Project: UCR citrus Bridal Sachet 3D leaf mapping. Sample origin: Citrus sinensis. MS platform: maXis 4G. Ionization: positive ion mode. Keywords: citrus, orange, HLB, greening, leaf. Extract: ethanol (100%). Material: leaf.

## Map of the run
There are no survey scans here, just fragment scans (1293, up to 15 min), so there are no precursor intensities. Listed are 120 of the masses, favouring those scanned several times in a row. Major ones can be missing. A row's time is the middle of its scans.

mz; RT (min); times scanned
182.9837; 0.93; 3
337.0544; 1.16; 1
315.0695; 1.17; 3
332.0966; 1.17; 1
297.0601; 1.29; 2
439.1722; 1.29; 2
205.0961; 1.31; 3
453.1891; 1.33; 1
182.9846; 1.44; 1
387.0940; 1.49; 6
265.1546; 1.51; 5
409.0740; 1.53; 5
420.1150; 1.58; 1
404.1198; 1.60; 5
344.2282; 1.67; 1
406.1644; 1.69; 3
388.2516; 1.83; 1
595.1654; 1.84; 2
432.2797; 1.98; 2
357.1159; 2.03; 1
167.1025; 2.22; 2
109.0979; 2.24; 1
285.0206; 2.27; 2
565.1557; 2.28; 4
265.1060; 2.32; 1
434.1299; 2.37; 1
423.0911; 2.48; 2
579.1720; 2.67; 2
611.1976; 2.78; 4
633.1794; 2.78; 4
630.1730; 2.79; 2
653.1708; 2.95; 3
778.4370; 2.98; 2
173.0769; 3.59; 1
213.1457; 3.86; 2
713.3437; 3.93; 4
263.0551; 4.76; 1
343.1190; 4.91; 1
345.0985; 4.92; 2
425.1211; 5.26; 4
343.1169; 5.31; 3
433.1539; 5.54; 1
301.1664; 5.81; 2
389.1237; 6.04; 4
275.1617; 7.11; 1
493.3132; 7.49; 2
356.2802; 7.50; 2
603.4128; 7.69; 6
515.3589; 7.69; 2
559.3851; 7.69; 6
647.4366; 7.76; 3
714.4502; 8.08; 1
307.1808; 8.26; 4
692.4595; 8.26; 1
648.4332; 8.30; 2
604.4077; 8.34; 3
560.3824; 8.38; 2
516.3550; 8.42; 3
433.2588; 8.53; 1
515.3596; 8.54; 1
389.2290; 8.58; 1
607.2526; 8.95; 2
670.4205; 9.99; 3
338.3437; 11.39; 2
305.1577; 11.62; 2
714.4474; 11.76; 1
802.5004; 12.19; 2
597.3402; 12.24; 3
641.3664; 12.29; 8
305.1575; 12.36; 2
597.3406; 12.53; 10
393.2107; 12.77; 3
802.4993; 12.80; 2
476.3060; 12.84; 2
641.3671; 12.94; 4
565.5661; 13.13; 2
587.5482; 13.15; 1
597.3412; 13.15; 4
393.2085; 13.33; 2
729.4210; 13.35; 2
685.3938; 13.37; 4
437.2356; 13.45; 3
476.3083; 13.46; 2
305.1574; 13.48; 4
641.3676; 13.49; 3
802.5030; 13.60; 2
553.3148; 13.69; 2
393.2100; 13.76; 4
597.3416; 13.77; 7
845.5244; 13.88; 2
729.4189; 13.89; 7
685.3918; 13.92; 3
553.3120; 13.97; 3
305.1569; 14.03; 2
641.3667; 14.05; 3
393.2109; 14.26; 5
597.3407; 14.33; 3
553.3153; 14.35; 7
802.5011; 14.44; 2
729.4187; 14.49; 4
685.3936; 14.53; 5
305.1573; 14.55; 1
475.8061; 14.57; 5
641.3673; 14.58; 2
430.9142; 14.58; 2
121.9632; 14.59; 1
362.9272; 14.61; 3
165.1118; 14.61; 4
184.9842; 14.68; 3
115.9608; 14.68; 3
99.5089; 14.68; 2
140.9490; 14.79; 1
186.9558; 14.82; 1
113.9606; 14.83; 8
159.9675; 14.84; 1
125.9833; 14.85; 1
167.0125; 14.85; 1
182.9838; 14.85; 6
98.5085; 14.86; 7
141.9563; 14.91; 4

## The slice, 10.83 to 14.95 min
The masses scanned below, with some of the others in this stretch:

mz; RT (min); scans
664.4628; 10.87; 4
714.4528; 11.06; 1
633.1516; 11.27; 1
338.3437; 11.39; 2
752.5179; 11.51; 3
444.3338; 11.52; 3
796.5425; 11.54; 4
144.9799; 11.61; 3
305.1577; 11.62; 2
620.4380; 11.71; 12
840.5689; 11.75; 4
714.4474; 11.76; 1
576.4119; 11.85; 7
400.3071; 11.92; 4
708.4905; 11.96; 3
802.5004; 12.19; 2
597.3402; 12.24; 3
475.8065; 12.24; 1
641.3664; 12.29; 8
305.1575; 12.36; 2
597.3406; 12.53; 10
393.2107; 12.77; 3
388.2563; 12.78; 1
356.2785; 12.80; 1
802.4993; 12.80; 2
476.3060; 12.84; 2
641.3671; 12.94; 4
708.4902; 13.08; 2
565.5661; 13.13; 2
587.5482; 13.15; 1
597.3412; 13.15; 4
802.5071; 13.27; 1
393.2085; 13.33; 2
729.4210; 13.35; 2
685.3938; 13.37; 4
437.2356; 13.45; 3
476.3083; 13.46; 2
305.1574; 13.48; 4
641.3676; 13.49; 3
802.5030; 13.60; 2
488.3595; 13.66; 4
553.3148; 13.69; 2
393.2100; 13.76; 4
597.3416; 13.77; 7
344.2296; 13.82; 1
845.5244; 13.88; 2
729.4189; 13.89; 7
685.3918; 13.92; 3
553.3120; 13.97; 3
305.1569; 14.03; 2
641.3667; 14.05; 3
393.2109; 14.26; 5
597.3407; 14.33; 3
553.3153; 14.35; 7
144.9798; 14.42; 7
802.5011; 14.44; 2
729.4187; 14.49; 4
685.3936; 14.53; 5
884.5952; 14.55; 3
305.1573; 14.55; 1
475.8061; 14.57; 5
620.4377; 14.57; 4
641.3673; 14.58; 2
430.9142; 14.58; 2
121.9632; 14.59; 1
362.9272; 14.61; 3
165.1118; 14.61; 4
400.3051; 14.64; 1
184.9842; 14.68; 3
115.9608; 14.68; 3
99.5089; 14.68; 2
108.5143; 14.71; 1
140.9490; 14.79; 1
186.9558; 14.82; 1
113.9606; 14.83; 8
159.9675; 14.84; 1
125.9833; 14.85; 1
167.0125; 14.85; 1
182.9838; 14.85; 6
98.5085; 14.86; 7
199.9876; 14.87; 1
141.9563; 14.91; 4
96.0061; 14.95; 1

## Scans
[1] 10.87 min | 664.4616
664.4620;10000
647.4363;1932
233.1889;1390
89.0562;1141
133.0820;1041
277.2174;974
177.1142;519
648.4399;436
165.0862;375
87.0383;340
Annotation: Composition C34H66NO11+; not identified further. Confidence 0.99. Likely class: Benzene and substituted derivatives.
Peak assignments:
  m/z 277.2174 C18H29O2+
  m/z 647.4363 C34H63O11+ (NH3 lost)
  m/z 664.4620 precursor

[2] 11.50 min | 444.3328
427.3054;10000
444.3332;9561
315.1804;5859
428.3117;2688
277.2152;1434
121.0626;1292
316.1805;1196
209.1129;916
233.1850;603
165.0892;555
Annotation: Likely CC(C)(C)CC(C)(C)c1ccc(OCCOCCOCCOCCOCCO)cc1 (C24H42O6, [M+NH4]+). Confidence 0.72. Likely class: Benzene and substituted derivatives. This scan alone may not settle the call.
Chance of each structure for C24H42O6 [M+NH4]+:
  CC(C)(C)CC(C)(C)c1ccc(OCCOCCOCCOCCOCCO)cc1: 0.72
  none of these: 0.28
Peak assignments:
  m/z 315.1804 C16H27O6+ (*c1ccc(OCCOCCOCCOCCOCCO)cc1)
  m/z 427.3054 C24H43O6+ (NH3 lost)
  m/z 444.3332 precursor

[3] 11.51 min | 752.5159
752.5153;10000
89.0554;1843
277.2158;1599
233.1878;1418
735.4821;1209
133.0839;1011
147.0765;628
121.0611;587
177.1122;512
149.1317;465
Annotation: Ion formula probably C38H74NO13+. Confidence 0.62.
Peak assignments:
  m/z 149.1317 C11H17+
  m/z 177.1122 C8H17O4+
  m/z 277.2158 C18H29O2+
  m/z 735.4821 C38H71O13+ (NH3 lost)
  m/z 752.5153 precursor

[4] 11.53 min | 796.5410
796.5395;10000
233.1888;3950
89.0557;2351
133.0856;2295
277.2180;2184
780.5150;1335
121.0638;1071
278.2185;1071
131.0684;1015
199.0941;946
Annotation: Composition C40H78NO14+; not identified further. This scan alone may not settle the call. Confidence 0.95.
Peak assignments:
  m/z 131.0684 C6H11O3+
  m/z 199.0941 C10H15O4+
  m/z 780.5150 C39H74NO14+ (CH4 lost)
  m/z 796.5395 precursor

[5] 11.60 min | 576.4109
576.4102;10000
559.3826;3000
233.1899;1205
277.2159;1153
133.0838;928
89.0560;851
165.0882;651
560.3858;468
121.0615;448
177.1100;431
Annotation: Likely Anapoe-X-114, CC(C)(C)CC(C)(C)c1ccc(OCCOCCOCCOCCOCCOCCOCCOCCO)cc1 (C30H54O9, [M+NH4]+). Confidence 0.74. Likely class: Benzene and substituted derivatives.
Chance of each structure for C30H54O9 [M+NH4]+:
  Anapoe-X-114, CC(C)(C)CC(C)(C)c1ccc(OCCOCCOCCOCCOCCOCCOCCOCCO)cc1: 0.74
  CCCCCCCCc1ccc(OCCOCCOCCOCCOCCOCCOCCOCCO)cc1: 0.04
  none of these: 0.22
Peak assignments:
  m/z 177.1100 C8H17O4+ (*CCOCCOCCOCCO)
  m/z 277.2159 C18H29O2+ (*CCOCCOc1ccc(C(C)(C)CC(C)(C)C)cc1)
  m/z 559.3826 C30H55O9+ (NH3 lost)
  m/z 576.4102 precursor

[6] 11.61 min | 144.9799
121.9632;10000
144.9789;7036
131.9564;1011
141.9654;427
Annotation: Likely inorganic or metal-containing ion. This scan alone may not settle the call. Confidence 0.73.

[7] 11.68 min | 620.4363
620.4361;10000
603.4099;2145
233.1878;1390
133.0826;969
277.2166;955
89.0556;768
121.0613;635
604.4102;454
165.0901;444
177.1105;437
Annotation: Tentatively Igepal CA, CC(C)(C)CC(C)(C)c1ccc(OCCOCCOCCOCCOCCOCCOCCOCCOCCO)cc1 (C32H58O10, [M+NH4]+). Confidence 0.58. Likely class: Benzene and substituted derivatives.
Chance of each structure for C32H58O10 [M+NH4]+:
  Igepal CA, CC(C)(C)CC(C)(C)c1ccc(OCCOCCOCCOCCOCCOCCOCCOCCOCCO)cc1: 0.58
  CCCCCCCCc1ccc(OCCOCCOCCOCCOCCOCCOCCOCCOCCO)cc1: 0.13
  none of these: 0.29
Peak assignments:
  m/z 177.1105 C8H17O4+
  m/z 277.2166 C18H29O2+
  m/z 603.4099 C32H59O10+ (NH3 lost)
  m/z 620.4361 precursor

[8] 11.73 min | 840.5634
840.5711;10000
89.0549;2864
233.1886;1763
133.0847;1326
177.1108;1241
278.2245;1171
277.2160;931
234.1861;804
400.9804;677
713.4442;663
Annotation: Composition C42H82NO15+; not identified further. This scan alone may not settle the call.

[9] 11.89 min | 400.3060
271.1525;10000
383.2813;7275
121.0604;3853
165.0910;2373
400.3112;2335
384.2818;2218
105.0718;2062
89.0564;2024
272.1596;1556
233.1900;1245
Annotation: Tentatively Triton X-45(n=4), CC(C)(C)CC(C)(C)c1ccc(OCCOCCOCCOCCO)cc1 (C22H38O5, [M+NH4]+). Confidence 0.52. Likely class: Benzene and substituted derivatives. This scan alone may not settle the call.
Chance of each structure for C22H38O5 [M+NH4]+:
  Triton X-45(n=4), CC(C)(C)CC(C)(C)c1ccc(OCCOCCOCCOCCO)cc1: 0.52
  none of these: 0.48
Peak assignments:
  m/z 271.1525 C14H23O5+ (C8H19N lost)
  m/z 383.2813 C22H39O5+ (NH3 lost)

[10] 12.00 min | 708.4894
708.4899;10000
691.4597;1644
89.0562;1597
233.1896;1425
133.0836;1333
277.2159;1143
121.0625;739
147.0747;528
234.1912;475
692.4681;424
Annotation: C36H70NO12+; most likely C36H66O12 as [M+NH4]+. No structure assigned. Confidence 0.94.
Chance of each structure for C36H66O12 [M+NH4]+:
  Octoxynol-11, CC(C)(C)CC(C)(C)c1ccc(OCCOCCOCCOCCOCCOCCOCCOCCOCCOCCOCCO)cc1: 0.51
  CCCCCCCCc1ccc(OCCOCCOCCOCCOCCOCCOCCOCCOCCOCCOCCO)cc1: 0.11
  none of these: 0.38
Peak assignments:
  m/z 277.2159 C18H29O2+
  m/z 691.4597 C36H67O12+ (NH3 lost)
  m/z 708.4899 precursor

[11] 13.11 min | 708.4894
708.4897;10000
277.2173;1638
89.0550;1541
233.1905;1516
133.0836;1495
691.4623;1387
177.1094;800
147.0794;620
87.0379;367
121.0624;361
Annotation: Composition C36H70NO12+; not identified further. Confidence 0.98.
Peak assignments:
  m/z 147.0794 C10H11O+
  m/z 277.2173 C18H29O2+
  m/z 691.4623 C36H67O12+ (NH3 lost)
  m/z 708.4897 precursor

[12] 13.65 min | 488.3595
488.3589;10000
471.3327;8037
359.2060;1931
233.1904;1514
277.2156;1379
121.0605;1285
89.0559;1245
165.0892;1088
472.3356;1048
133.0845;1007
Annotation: Likely CC(C)(C)CC(C)(C)c1ccc(OCCOCCOCCOCCOCCOCCO)cc1 (C26H46O7, [M+NH4]+). Confidence 0.77. Likely class: Benzene and substituted derivatives.
Chance of each structure for C26H46O7 [M+NH4]+:
  CC(C)(C)CC(C)(C)c1ccc(OCCOCCOCCOCCOCCOCCO)cc1: 0.77
  none of these: 0.23
Peak assignments:
  m/z 359.2060 C18H31O7+ (*c1ccc(OCCOCCOCCOCCOCCOCCO)cc1)
  m/z 471.3327 C26H47O7+ (NH3 lost)
  m/z 488.3589 precursor

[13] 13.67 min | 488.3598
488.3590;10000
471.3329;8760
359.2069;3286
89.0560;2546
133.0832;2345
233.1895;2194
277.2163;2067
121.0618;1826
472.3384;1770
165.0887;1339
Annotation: Likely CC(C)(C)CC(C)(C)c1ccc(OCCOCCOCCOCCOCCOCCO)cc1 (C26H46O7, [M+NH4]+). Confidence 0.73. Likely class: Benzene and substituted derivatives. This scan alone may not settle the call.
Chance of each structure for C26H46O7 [M+NH4]+:
  CC(C)(C)CC(C)(C)c1ccc(OCCOCCOCCOCCOCCOCCO)cc1: 0.73
  none of these: 0.27
Peak assignments:
  m/z 359.2069 C18H31O7+ (*c1ccc(OCCOCCOCCOCCOCCOCCO)cc1)
  m/z 471.3329 C26H47O7+ (NH3 lost)
  m/z 488.3590 precursor

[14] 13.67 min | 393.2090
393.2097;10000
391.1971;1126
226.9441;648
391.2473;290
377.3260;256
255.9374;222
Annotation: Composition C16H34NaO9+; not identified further. This ion alone may not settle the call.

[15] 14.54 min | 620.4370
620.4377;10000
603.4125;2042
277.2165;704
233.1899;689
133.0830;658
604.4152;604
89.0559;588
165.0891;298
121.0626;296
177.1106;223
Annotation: Tentatively Igepal CA, CC(C)(C)CC(C)(C)c1ccc(OCCOCCOCCOCCOCCOCCOCCOCCOCCO)cc1 (C32H58O10, [M+NH4]+). Confidence 0.60. Likely class: Benzene and substituted derivatives.
Chance of each structure for C32H58O10 [M+NH4]+:
  Igepal CA, CC(C)(C)CC(C)(C)c1ccc(OCCOCCOCCOCCOCCOCCOCCOCCOCCO)cc1: 0.60
  CCCCCCCCc1ccc(OCCOCCOCCOCCOCCOCCOCCOCCOCCO)cc1: 0.13
  none of these: 0.27
Peak assignments:
  m/z 177.1106 C8H17O4+
  m/z 277.2165 C18H29O2+
  m/z 603.4125 C32H59O10+ (NH3 lost)
  m/z 620.4377 precursor

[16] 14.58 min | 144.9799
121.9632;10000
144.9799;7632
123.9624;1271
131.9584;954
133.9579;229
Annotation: Likely inorganic or metal-containing ion. This scan alone may not settle the call. Confidence 0.68.

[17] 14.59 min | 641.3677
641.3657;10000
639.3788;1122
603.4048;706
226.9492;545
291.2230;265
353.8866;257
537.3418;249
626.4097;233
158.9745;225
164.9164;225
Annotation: Composition C32H58KO10+; not identified further. This ion alone may not settle the call.

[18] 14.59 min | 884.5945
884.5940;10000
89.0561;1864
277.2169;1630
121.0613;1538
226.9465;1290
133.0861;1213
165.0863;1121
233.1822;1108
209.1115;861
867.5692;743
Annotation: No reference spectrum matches. No confident formula. Neutral losses: NH3 to 867.5692.

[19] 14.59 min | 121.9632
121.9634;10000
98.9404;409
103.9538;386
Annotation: Likely inorganic or metal-containing ion. This scan alone may not settle the call. Confidence 0.77.

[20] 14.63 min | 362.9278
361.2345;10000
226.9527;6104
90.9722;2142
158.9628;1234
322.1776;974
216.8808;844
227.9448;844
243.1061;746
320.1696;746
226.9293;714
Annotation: Likely salt cluster ion. This scan alone may not settle the call. Confidence 0.78.

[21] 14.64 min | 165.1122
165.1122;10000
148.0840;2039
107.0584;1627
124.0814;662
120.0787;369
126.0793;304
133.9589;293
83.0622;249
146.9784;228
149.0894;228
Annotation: Ion formula probably C8H13N4+. This scan alone may not settle the call.

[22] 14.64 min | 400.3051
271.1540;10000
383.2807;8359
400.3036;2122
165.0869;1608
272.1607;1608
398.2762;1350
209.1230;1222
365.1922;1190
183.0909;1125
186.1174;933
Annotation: Ion formula probably C22H42NO5+. Confidence 0.76.
Peak assignments:
  m/z 271.1540 C14H23O5+ (C8H19N lost)
  m/z 383.2807 C22H39O5+ (NH3 lost)
  m/z 400.3036 precursor

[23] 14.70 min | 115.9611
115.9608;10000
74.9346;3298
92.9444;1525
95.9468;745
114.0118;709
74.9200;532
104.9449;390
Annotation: Likely inorganic or metal-containing ion. This scan alone may not settle the call. Confidence 0.78.

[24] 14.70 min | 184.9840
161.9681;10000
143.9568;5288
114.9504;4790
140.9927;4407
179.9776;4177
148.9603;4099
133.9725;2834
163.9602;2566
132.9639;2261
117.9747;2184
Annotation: Likely inorganic or metal-containing ion. Confidence 0.80.

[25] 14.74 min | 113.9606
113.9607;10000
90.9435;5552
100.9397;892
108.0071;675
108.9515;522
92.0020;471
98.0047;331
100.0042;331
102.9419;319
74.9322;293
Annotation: Likely inorganic or metal-containing ion. This scan alone may not settle the call. Confidence 0.74.

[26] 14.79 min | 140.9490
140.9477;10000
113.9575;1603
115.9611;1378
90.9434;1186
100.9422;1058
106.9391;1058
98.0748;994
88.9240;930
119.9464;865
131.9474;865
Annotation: Likely inorganic or metal-containing ion. This scan alone may not settle the call. Confidence 0.76.

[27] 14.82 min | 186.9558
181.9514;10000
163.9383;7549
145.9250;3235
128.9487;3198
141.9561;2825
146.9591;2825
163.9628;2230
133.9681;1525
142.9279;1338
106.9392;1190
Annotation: Likely inorganic or metal-containing ion. Confidence 0.80.

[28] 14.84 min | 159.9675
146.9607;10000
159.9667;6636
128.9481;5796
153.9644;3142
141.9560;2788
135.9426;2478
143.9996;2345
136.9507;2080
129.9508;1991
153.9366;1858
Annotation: Likely inorganic or metal-containing ion. This scan alone may not settle the call. Confidence 0.78.

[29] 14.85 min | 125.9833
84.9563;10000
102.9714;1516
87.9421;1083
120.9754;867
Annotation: Reads as calcium adduct ion (CaC3H4NO2+). Confidence 0.89.

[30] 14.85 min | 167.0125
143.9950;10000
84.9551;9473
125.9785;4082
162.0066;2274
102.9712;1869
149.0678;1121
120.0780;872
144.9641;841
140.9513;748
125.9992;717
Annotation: Reads as calcium adduct ion (CaC5H7N2O2+). Confidence 0.86.

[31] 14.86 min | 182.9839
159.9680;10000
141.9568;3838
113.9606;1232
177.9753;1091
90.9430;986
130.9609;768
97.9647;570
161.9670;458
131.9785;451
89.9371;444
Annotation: Likely inorganic or metal-containing ion. Confidence 0.80.

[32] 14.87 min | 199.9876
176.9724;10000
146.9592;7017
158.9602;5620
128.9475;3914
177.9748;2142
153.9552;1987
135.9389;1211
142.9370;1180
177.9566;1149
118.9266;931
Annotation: Likely inorganic or metal-containing ion. Confidence 0.80.

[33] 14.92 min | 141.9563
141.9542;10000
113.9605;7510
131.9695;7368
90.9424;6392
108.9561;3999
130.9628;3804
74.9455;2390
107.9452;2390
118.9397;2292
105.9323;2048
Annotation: Likely inorganic or metal-containing ion. Confidence 0.80.

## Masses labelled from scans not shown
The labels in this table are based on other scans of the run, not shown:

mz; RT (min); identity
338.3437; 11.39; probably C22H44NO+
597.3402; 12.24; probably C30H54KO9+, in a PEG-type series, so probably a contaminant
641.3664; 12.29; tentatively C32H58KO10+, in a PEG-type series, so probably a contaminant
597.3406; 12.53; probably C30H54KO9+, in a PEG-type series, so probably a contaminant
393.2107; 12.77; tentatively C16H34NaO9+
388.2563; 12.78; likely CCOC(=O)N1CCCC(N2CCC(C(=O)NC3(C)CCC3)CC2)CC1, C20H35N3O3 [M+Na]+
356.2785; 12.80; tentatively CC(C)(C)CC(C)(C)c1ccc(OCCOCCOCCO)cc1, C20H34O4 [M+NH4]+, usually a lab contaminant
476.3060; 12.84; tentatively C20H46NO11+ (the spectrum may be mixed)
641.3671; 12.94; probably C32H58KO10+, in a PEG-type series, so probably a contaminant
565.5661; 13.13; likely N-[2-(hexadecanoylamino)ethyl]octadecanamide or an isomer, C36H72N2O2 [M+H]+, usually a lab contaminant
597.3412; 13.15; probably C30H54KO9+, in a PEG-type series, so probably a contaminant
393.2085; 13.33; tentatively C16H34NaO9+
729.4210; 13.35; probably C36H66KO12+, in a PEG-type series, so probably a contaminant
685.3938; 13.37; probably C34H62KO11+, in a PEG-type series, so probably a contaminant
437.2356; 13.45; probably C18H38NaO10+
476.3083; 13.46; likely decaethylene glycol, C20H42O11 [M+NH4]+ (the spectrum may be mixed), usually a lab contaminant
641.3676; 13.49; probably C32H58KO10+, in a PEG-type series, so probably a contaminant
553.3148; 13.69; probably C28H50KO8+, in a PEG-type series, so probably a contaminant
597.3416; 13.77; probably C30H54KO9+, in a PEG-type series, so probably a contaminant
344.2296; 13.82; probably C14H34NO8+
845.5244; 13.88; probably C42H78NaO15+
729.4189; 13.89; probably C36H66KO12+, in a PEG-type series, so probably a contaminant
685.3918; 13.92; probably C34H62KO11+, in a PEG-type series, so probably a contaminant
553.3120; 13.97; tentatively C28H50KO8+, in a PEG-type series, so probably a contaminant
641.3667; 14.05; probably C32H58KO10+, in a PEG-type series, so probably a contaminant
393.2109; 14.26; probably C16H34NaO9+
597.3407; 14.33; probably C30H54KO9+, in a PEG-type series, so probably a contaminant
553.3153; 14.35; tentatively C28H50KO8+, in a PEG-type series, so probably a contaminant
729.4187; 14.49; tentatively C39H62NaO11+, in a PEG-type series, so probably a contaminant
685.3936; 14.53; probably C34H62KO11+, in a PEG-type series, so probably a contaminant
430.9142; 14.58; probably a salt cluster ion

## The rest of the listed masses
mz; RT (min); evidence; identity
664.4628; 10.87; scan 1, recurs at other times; C34H66NO11+ (perhaps background, or a peak's tail)
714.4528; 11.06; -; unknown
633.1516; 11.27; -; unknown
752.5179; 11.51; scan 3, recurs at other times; tentatively C38H74NO13+ (perhaps background, or a peak's tail)
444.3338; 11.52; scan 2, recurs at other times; likely CC(C)(C)CC(C)(C)c1ccc(OCCOCCOCCOCCOCCO)cc1, C24H42O6 [M+NH4]+, usually a lab contaminant (perhaps background, or a peak's tail)
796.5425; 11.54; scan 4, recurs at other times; probably C40H78NO14+ (perhaps background, or a peak's tail)
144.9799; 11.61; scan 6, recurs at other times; probably an inorganic or metal-containing ion (perhaps background, or a peak's tail)
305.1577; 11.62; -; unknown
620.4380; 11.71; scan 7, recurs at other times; tentatively Igepal CA, C32H58O10 [M+NH4]+, usually a lab contaminant (perhaps background, or a peak's tail)
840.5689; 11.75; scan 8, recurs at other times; probably C42H82NO15+ (perhaps background, or a peak's tail)
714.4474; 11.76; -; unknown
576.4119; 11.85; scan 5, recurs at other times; likely Anapoe-X-114, C30H54O9 [M+NH4]+, usually a lab contaminant (perhaps background, or a peak's tail)
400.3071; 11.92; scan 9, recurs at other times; tentatively Triton X-45(n=4), C22H38O5 [M+NH4]+, usually a lab contaminant (perhaps background, or a peak's tail)
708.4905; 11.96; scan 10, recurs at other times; probably C36H66O12 [M+NH4]+ (perhaps background, or a peak's tail)
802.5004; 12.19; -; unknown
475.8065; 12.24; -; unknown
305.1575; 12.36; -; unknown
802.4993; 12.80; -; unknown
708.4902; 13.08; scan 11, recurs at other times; C36H70NO12+ (perhaps background, or a peak's tail)
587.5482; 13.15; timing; probably [M+Na]+ of the molecule that gives 565.5661 (likely N-[2-(hexadecanoylamino)ethyl]octadecanamide or an isomer), usually a lab contaminant
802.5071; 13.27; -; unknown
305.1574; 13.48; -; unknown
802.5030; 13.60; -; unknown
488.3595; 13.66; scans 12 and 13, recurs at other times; likely CC(C)(C)CC(C)(C)c1ccc(OCCOCCOCCOCCOCCOCCO)cc1, C26H46O7 [M+NH4]+, usually a lab contaminant (perhaps background, or a peak's tail)
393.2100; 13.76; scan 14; probably C16H34NaO9+
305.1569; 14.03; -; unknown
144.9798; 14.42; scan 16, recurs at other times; probably an inorganic or metal-containing ion (perhaps background, or a peak's tail)
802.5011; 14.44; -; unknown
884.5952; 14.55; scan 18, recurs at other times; unknown (perhaps background, or a peak's tail)
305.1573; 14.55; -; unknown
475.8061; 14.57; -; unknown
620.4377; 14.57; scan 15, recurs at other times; tentatively Igepal CA, C32H58O10 [M+NH4]+, usually a lab contaminant (perhaps background, or a peak's tail)
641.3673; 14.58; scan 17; probably C32H58KO10+, in a PEG-type series, so probably a contaminant
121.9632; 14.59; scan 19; probably an inorganic or metal-containing ion
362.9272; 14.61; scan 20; probably a salt cluster ion
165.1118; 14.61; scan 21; tentatively C8H13N4+
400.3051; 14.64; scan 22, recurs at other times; tentatively C22H42NO5+ (perhaps background, or a peak's tail)
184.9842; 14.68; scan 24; probably an inorganic or metal-containing ion
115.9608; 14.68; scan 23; probably an inorganic or metal-containing ion
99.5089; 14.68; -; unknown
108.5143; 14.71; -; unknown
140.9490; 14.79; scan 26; probably an inorganic or metal-containing ion
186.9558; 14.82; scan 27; probably an inorganic or metal-containing ion
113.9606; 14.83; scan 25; probably an inorganic or metal-containing ion
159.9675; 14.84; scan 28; probably an inorganic or metal-containing ion
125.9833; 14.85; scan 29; probably a calcium adduct ion
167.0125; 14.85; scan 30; probably a calcium adduct ion
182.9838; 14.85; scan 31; probably an inorganic or metal-containing ion
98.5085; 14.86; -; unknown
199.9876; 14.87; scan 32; probably an inorganic or metal-containing ion
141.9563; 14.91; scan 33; probably an inorganic or metal-containing ion
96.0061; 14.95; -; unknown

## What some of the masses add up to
- At 13.13 min, 2 masses probably come from one molecule, likely N-[2-(hexadecanoylamino)ethyl]octadecanamide or an isomer (C36H72N2O2), usually a lab contaminant: 565.5661 [M+H]+ and 587.5482 [M+Na]+.